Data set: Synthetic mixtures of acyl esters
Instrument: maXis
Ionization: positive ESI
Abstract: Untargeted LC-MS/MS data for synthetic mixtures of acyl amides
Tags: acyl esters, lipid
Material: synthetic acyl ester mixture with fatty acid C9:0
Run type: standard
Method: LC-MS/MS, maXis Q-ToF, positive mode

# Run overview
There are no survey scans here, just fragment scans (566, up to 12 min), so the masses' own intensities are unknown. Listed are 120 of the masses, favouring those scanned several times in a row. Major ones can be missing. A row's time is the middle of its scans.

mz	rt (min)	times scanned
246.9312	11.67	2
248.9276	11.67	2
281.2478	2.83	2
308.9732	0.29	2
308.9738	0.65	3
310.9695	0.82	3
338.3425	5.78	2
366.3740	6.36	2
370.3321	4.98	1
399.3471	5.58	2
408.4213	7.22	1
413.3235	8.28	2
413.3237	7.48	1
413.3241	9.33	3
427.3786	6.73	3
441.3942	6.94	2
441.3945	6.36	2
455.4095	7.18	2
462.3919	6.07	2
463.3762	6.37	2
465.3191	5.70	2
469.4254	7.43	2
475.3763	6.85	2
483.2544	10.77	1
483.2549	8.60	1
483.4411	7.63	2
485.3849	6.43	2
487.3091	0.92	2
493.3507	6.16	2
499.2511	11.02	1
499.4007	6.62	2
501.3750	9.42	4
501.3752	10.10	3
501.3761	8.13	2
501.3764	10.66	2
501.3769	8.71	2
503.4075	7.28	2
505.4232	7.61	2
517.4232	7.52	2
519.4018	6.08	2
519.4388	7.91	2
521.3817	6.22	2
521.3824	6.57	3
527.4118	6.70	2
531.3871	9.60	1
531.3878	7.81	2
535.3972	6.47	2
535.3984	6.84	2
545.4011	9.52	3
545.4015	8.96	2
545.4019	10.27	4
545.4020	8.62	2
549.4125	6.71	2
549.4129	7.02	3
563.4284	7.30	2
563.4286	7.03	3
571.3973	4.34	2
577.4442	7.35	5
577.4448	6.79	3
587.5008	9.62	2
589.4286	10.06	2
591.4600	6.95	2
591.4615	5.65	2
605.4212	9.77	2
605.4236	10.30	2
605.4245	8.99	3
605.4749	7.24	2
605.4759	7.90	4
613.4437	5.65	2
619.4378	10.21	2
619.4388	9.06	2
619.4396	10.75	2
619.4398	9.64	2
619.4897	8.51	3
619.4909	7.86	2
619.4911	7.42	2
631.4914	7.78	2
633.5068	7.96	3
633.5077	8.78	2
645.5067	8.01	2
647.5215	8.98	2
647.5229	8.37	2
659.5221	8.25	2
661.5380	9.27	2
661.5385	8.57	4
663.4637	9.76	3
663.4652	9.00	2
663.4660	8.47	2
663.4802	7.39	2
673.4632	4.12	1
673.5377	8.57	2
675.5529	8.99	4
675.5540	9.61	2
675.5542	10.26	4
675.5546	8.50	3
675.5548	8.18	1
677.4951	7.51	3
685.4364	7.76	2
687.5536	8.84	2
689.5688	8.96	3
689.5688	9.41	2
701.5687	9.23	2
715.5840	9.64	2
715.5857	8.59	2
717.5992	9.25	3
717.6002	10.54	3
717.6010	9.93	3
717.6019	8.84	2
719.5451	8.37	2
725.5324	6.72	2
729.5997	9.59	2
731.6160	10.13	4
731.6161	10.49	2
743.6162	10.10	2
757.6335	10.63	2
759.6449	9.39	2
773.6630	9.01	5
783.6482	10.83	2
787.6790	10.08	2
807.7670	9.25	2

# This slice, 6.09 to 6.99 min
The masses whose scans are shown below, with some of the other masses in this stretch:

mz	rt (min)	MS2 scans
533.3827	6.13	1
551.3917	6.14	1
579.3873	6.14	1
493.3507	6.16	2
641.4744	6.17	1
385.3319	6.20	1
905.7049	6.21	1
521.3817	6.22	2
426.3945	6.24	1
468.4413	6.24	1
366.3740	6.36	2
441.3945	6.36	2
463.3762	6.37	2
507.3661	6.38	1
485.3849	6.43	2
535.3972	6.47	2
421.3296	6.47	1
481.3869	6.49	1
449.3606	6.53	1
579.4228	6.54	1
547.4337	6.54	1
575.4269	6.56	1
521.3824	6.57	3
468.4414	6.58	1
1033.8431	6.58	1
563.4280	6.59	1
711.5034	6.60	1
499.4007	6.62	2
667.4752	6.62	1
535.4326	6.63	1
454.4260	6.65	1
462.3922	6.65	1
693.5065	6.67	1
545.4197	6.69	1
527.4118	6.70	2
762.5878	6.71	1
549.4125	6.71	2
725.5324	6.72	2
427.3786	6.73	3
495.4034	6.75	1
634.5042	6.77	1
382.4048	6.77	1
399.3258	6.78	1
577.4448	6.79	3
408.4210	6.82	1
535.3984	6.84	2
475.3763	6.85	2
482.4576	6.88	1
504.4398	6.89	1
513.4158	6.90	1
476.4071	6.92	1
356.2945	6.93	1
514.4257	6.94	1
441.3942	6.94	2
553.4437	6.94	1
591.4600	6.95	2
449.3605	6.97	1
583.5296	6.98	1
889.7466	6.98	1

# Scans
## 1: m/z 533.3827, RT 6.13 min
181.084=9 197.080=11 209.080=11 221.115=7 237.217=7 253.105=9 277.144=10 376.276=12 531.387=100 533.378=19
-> Ion formula probably C30H54NaO6+. This ion alone may not settle the call. Much of the strong signal is not assigned to this ion.

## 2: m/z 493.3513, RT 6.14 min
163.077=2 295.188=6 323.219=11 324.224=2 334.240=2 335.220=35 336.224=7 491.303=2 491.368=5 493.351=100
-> The ion is C27H50NaO6+. A better scan would help confirm this.

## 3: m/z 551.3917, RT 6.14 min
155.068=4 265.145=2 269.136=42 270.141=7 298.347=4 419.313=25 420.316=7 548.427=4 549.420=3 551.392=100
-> C30H56NaO7+; most likely C30H56O7 as [M+Na]+. No structure assigned. Confidence 0.86.

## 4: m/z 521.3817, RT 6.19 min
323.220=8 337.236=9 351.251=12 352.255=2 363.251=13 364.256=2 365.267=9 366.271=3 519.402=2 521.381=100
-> Ion formula probably C29H54NaO6+.

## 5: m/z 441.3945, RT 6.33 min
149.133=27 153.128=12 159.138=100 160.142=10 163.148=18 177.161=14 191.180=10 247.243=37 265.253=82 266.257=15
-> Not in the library, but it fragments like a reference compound (CCCCCCCCCCCCCC(CC(=O)O)OC(=O)CCCCCCCC) offset by +28.0313 = +C2H4. So [M+H]+ of C27H52O4. Likely change: C2H4 more (chain two carbons longer, or two methyls).

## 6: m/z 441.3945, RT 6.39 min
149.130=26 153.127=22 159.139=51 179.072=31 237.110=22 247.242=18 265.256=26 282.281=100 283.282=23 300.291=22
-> C27H53O4+; most likely C27H52O4 as [M+H]+. No structure assigned. Much of the strong signal is not assigned to this ion.

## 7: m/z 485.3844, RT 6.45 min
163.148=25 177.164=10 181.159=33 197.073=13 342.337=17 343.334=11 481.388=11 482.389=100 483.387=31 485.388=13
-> The ion is C28H53O6+. A better scan would help confirm this. Much of the strong signal is not assigned to this ion.

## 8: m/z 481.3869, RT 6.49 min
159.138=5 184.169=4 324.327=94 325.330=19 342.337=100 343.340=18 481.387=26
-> Unknown.

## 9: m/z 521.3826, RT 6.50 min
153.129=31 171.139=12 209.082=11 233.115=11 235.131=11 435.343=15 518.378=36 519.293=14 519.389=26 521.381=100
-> Ion formula probably C29H54NaO6+. A better scan would help confirm this.

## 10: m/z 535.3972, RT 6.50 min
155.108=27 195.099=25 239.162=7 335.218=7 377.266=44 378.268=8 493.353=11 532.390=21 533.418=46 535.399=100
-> Ion formula probably C30H56NaO6+.

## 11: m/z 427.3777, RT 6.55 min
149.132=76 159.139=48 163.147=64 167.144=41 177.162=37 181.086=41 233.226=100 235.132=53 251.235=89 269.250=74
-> [M+H]+ of C26H50O4; probably 2-hydroxy myristic acid-C12:0, CCCCCCCCCCCC(=O)OC(CCCCCCCCCCC)CC(=O)O or a near isomer.

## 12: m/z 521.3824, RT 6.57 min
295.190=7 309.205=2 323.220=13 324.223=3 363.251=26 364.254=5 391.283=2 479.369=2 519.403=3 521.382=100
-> C29H54NaO6+; most likely C29H54O6 as [M+Na]+. No structure assigned. A better scan would help confirm this. Confidence 0.74.

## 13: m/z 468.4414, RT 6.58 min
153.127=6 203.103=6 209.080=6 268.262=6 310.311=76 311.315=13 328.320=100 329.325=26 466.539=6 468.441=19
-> Ion formula probably C29H58NO3+. Confidence 0.80.

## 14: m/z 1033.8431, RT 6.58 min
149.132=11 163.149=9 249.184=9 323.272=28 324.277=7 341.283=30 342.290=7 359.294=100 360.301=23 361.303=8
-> Ion formula probably C66H113O8+. Confidence 0.54.

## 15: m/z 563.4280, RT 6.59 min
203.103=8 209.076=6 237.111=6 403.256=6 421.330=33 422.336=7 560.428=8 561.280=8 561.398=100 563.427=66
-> Ion formula probably C32H60NaO6+. A better scan would help confirm this.

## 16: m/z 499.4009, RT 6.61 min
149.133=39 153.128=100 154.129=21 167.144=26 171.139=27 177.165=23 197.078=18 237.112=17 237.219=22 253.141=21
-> Comes out with scan 12, and together they fit one molecule, C29H54O6, as [M+Na]+ there and [M+H]+ here. So this ion is probably C29H55O6+.

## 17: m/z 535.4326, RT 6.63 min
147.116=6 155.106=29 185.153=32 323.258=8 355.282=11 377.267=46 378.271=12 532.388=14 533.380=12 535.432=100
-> By mass alone: 155.106 C9H15O2+.

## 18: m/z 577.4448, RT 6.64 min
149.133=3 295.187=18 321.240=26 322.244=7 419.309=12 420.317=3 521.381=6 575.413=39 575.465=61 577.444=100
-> Ion formula probably C33H62NaO6+. A better scan would help confirm this.

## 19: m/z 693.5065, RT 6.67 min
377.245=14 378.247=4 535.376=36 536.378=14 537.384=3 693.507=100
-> Ion formula probably C42H70NaO6+. Confidence 0.65.

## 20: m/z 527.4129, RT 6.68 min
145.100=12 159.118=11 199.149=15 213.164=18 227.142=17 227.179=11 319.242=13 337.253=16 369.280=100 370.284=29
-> Not annotated.

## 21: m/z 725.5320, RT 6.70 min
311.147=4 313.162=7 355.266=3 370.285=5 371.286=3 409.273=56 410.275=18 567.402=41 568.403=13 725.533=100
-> Ion formula probably C43H74NaO7+. A better scan would help confirm this. Confidence 0.69.

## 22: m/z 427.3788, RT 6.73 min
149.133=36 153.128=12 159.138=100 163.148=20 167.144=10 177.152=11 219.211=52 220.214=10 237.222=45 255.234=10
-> C26H51O4+; most likely C26H50O4 as [M+H]+. No structure assigned. Confidence 0.97.

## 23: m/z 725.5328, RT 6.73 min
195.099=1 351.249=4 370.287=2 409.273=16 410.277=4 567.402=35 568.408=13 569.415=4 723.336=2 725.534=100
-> Ion formula probably C43H74NaO7+. A better scan would help confirm this. Confidence 0.69.

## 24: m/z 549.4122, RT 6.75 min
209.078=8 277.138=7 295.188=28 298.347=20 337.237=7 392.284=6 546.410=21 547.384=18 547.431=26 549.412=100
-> Ion formula probably C31H58NaO6+. A better scan would help confirm this.

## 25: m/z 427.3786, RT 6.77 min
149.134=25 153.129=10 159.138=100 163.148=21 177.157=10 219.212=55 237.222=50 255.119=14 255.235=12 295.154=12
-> The ion is C26H51O4+. A better scan would help confirm this.

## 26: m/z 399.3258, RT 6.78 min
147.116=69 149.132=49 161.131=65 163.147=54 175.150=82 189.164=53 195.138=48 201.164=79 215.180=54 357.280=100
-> Ion formula probably C27H43O2+.

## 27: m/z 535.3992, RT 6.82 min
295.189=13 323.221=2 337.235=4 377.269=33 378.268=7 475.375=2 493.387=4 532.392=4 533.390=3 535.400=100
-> Ion formula probably C30H56NaO6+. A better scan would help confirm this.

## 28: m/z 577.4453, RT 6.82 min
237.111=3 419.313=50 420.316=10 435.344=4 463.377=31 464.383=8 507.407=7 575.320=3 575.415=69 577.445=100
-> Ion formula probably C33H62NaO6+. A better scan would help confirm this.

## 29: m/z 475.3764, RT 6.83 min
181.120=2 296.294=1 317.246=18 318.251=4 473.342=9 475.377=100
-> C28H52NaO4+; most likely C28H52O4 as [M+Na]+. No structure assigned. Confidence 0.96.
Chance of each structure for C28H52O4 [M+Na]+:
  8-nonanoyloxynonadec-9-enoic acid, CCCCCCCCCC=CC(CCCCCCC(=O)O)OC(=O)CCCCCCCC (44%)
  CCCCCCCCC(=O)OC1C(C)(CC)C(OC(=O)CCCCCCCC)C1(C)CC (6%)
  other (50%)

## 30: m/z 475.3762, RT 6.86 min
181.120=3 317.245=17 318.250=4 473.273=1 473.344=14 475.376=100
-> C28H52NaO4+; most likely C28H52O4 as [M+Na]+. No structure assigned. Confidence 0.96.
Chance of each structure for C28H52O4 [M+Na]+:
  8-nonanoyloxynonadec-9-enoic acid, CCCCCCCCCC=CC(CCCCCCC(=O)O)OC(=O)CCCCCCCC (44%)
  CCCCCCCCC(=O)OC1C(C)(CC)C(OC(=O)CCCCCCCC)C1(C)CC (6%)
  other (50%)

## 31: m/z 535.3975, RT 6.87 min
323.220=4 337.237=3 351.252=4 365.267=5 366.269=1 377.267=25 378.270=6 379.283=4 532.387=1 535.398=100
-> Ion formula probably C30H56NaO6+.

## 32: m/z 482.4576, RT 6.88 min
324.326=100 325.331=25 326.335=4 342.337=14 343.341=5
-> C30H60NO3+; most likely C30H59NO3 as [M+H]+. No structure assigned. A better scan would help confirm this. Confidence 0.73.

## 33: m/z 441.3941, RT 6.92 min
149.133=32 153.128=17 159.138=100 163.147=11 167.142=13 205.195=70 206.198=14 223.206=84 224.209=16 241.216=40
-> C27H52O4, [M+H]+: 3-hydroxy octanoic acid-C19:0 or an isomer (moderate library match). CCCCCCCCCCCCCCCCCCC(=O)OC(CCCCC)CC(=O)O Chain, branch and double-bond positions are not determined.

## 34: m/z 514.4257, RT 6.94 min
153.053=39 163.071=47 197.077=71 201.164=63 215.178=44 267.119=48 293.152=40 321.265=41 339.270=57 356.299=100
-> Ion formula probably C33H56NO3+. Much of the strong signal is not assigned to this ion.

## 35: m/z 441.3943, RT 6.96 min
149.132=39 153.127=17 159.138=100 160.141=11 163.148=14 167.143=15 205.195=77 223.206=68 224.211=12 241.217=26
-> Formula C27H52O4, ion [M+H]+. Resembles 3-hydroxy octanoic acid-C19:0 (CCCCCCCCCCCCCCCCCCC(=O)OC(CCCCC)CC(=O)O) but not peak for peak; possibly an isomer. Branching and double-bond position are not determined by this spectrum.

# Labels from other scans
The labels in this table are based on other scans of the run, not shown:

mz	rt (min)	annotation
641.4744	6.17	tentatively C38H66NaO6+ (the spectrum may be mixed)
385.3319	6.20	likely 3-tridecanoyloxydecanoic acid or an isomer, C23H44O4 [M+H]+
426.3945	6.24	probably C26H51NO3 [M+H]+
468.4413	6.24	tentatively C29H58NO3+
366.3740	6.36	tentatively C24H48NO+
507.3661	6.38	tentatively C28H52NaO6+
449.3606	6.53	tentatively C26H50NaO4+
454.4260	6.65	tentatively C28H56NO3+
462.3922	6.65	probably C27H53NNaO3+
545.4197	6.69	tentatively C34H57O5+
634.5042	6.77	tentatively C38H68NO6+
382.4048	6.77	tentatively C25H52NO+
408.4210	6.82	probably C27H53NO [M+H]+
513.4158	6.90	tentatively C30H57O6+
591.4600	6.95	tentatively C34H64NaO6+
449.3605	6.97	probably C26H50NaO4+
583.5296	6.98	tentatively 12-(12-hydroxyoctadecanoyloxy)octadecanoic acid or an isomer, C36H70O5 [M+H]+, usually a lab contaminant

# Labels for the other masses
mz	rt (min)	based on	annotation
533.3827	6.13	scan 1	tentatively C30H54NaO6+ (the spectrum may be mixed)
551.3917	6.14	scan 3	probably C30H56O7 [M+Na]+
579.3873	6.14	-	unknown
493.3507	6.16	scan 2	probably C27H50NaO6+
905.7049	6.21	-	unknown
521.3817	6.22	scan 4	tentatively C29H54NaO6+
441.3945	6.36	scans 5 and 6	probably C27H52O4 [M+H]+
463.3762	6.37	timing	probably [M+Na]+ of the molecule that gives 441.3945 (C27H52O4)
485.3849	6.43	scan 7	probably C28H53O6+ (the spectrum may be mixed)
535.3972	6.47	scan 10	tentatively C30H56NaO6+
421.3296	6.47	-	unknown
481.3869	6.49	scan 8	unknown
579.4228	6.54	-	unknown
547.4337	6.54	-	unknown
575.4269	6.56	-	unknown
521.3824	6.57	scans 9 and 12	probably C29H54O6 [M+Na]+
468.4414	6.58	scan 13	tentatively C29H58NO3+
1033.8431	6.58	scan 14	tentatively C66H113O8+
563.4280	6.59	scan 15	tentatively C32H60NaO6+
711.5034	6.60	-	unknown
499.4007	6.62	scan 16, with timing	probably [M+H]+ of the molecule that gives 521.3824 (C29H54O6)
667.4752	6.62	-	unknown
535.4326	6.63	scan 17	unknown
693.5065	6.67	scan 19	tentatively C42H70NaO6+
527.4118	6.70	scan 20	unknown
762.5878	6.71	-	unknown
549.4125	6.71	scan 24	tentatively C31H58NaO6+
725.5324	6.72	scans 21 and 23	tentatively C43H74NaO7+
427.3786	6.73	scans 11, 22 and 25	likely 2-hydroxy myristic acid-C12:0 or an isomer, C26H50O4 [M+H]+
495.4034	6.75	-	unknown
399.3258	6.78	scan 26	tentatively C27H43O2+
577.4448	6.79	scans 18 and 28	tentatively C33H62NaO6+
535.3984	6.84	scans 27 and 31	tentatively C30H56NaO6+
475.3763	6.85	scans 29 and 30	probably C28H52O4 [M+Na]+
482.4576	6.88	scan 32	probably C30H59NO3 [M+H]+
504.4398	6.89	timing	probably [M+Na]+ of the molecule that gives 482.4576 (C30H59NO3)
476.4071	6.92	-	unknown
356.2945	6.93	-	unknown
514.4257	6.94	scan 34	tentatively C33H56NO3+ (the spectrum may be mixed)
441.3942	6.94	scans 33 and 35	tentatively 3-hydroxy octanoic acid-C19:0 or an isomer, C27H52O4 [M+H]+
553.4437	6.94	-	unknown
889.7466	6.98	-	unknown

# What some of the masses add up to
- At 6.36 min, 2 masses probably come from one molecule, C27H52O4: 441.3945 [M+H]+ and 463.3762 [M+Na]+.
- At 6.57 min, 2 masses probably come from one molecule, C29H54O6: 521.3824 [M+Na]+ and 499.4007 [M+H]+.
- At 6.88 min, 2 masses probably come from one molecule, C30H59NO3: 482.4576 [M+H]+ and 504.4398 [M+Na]+.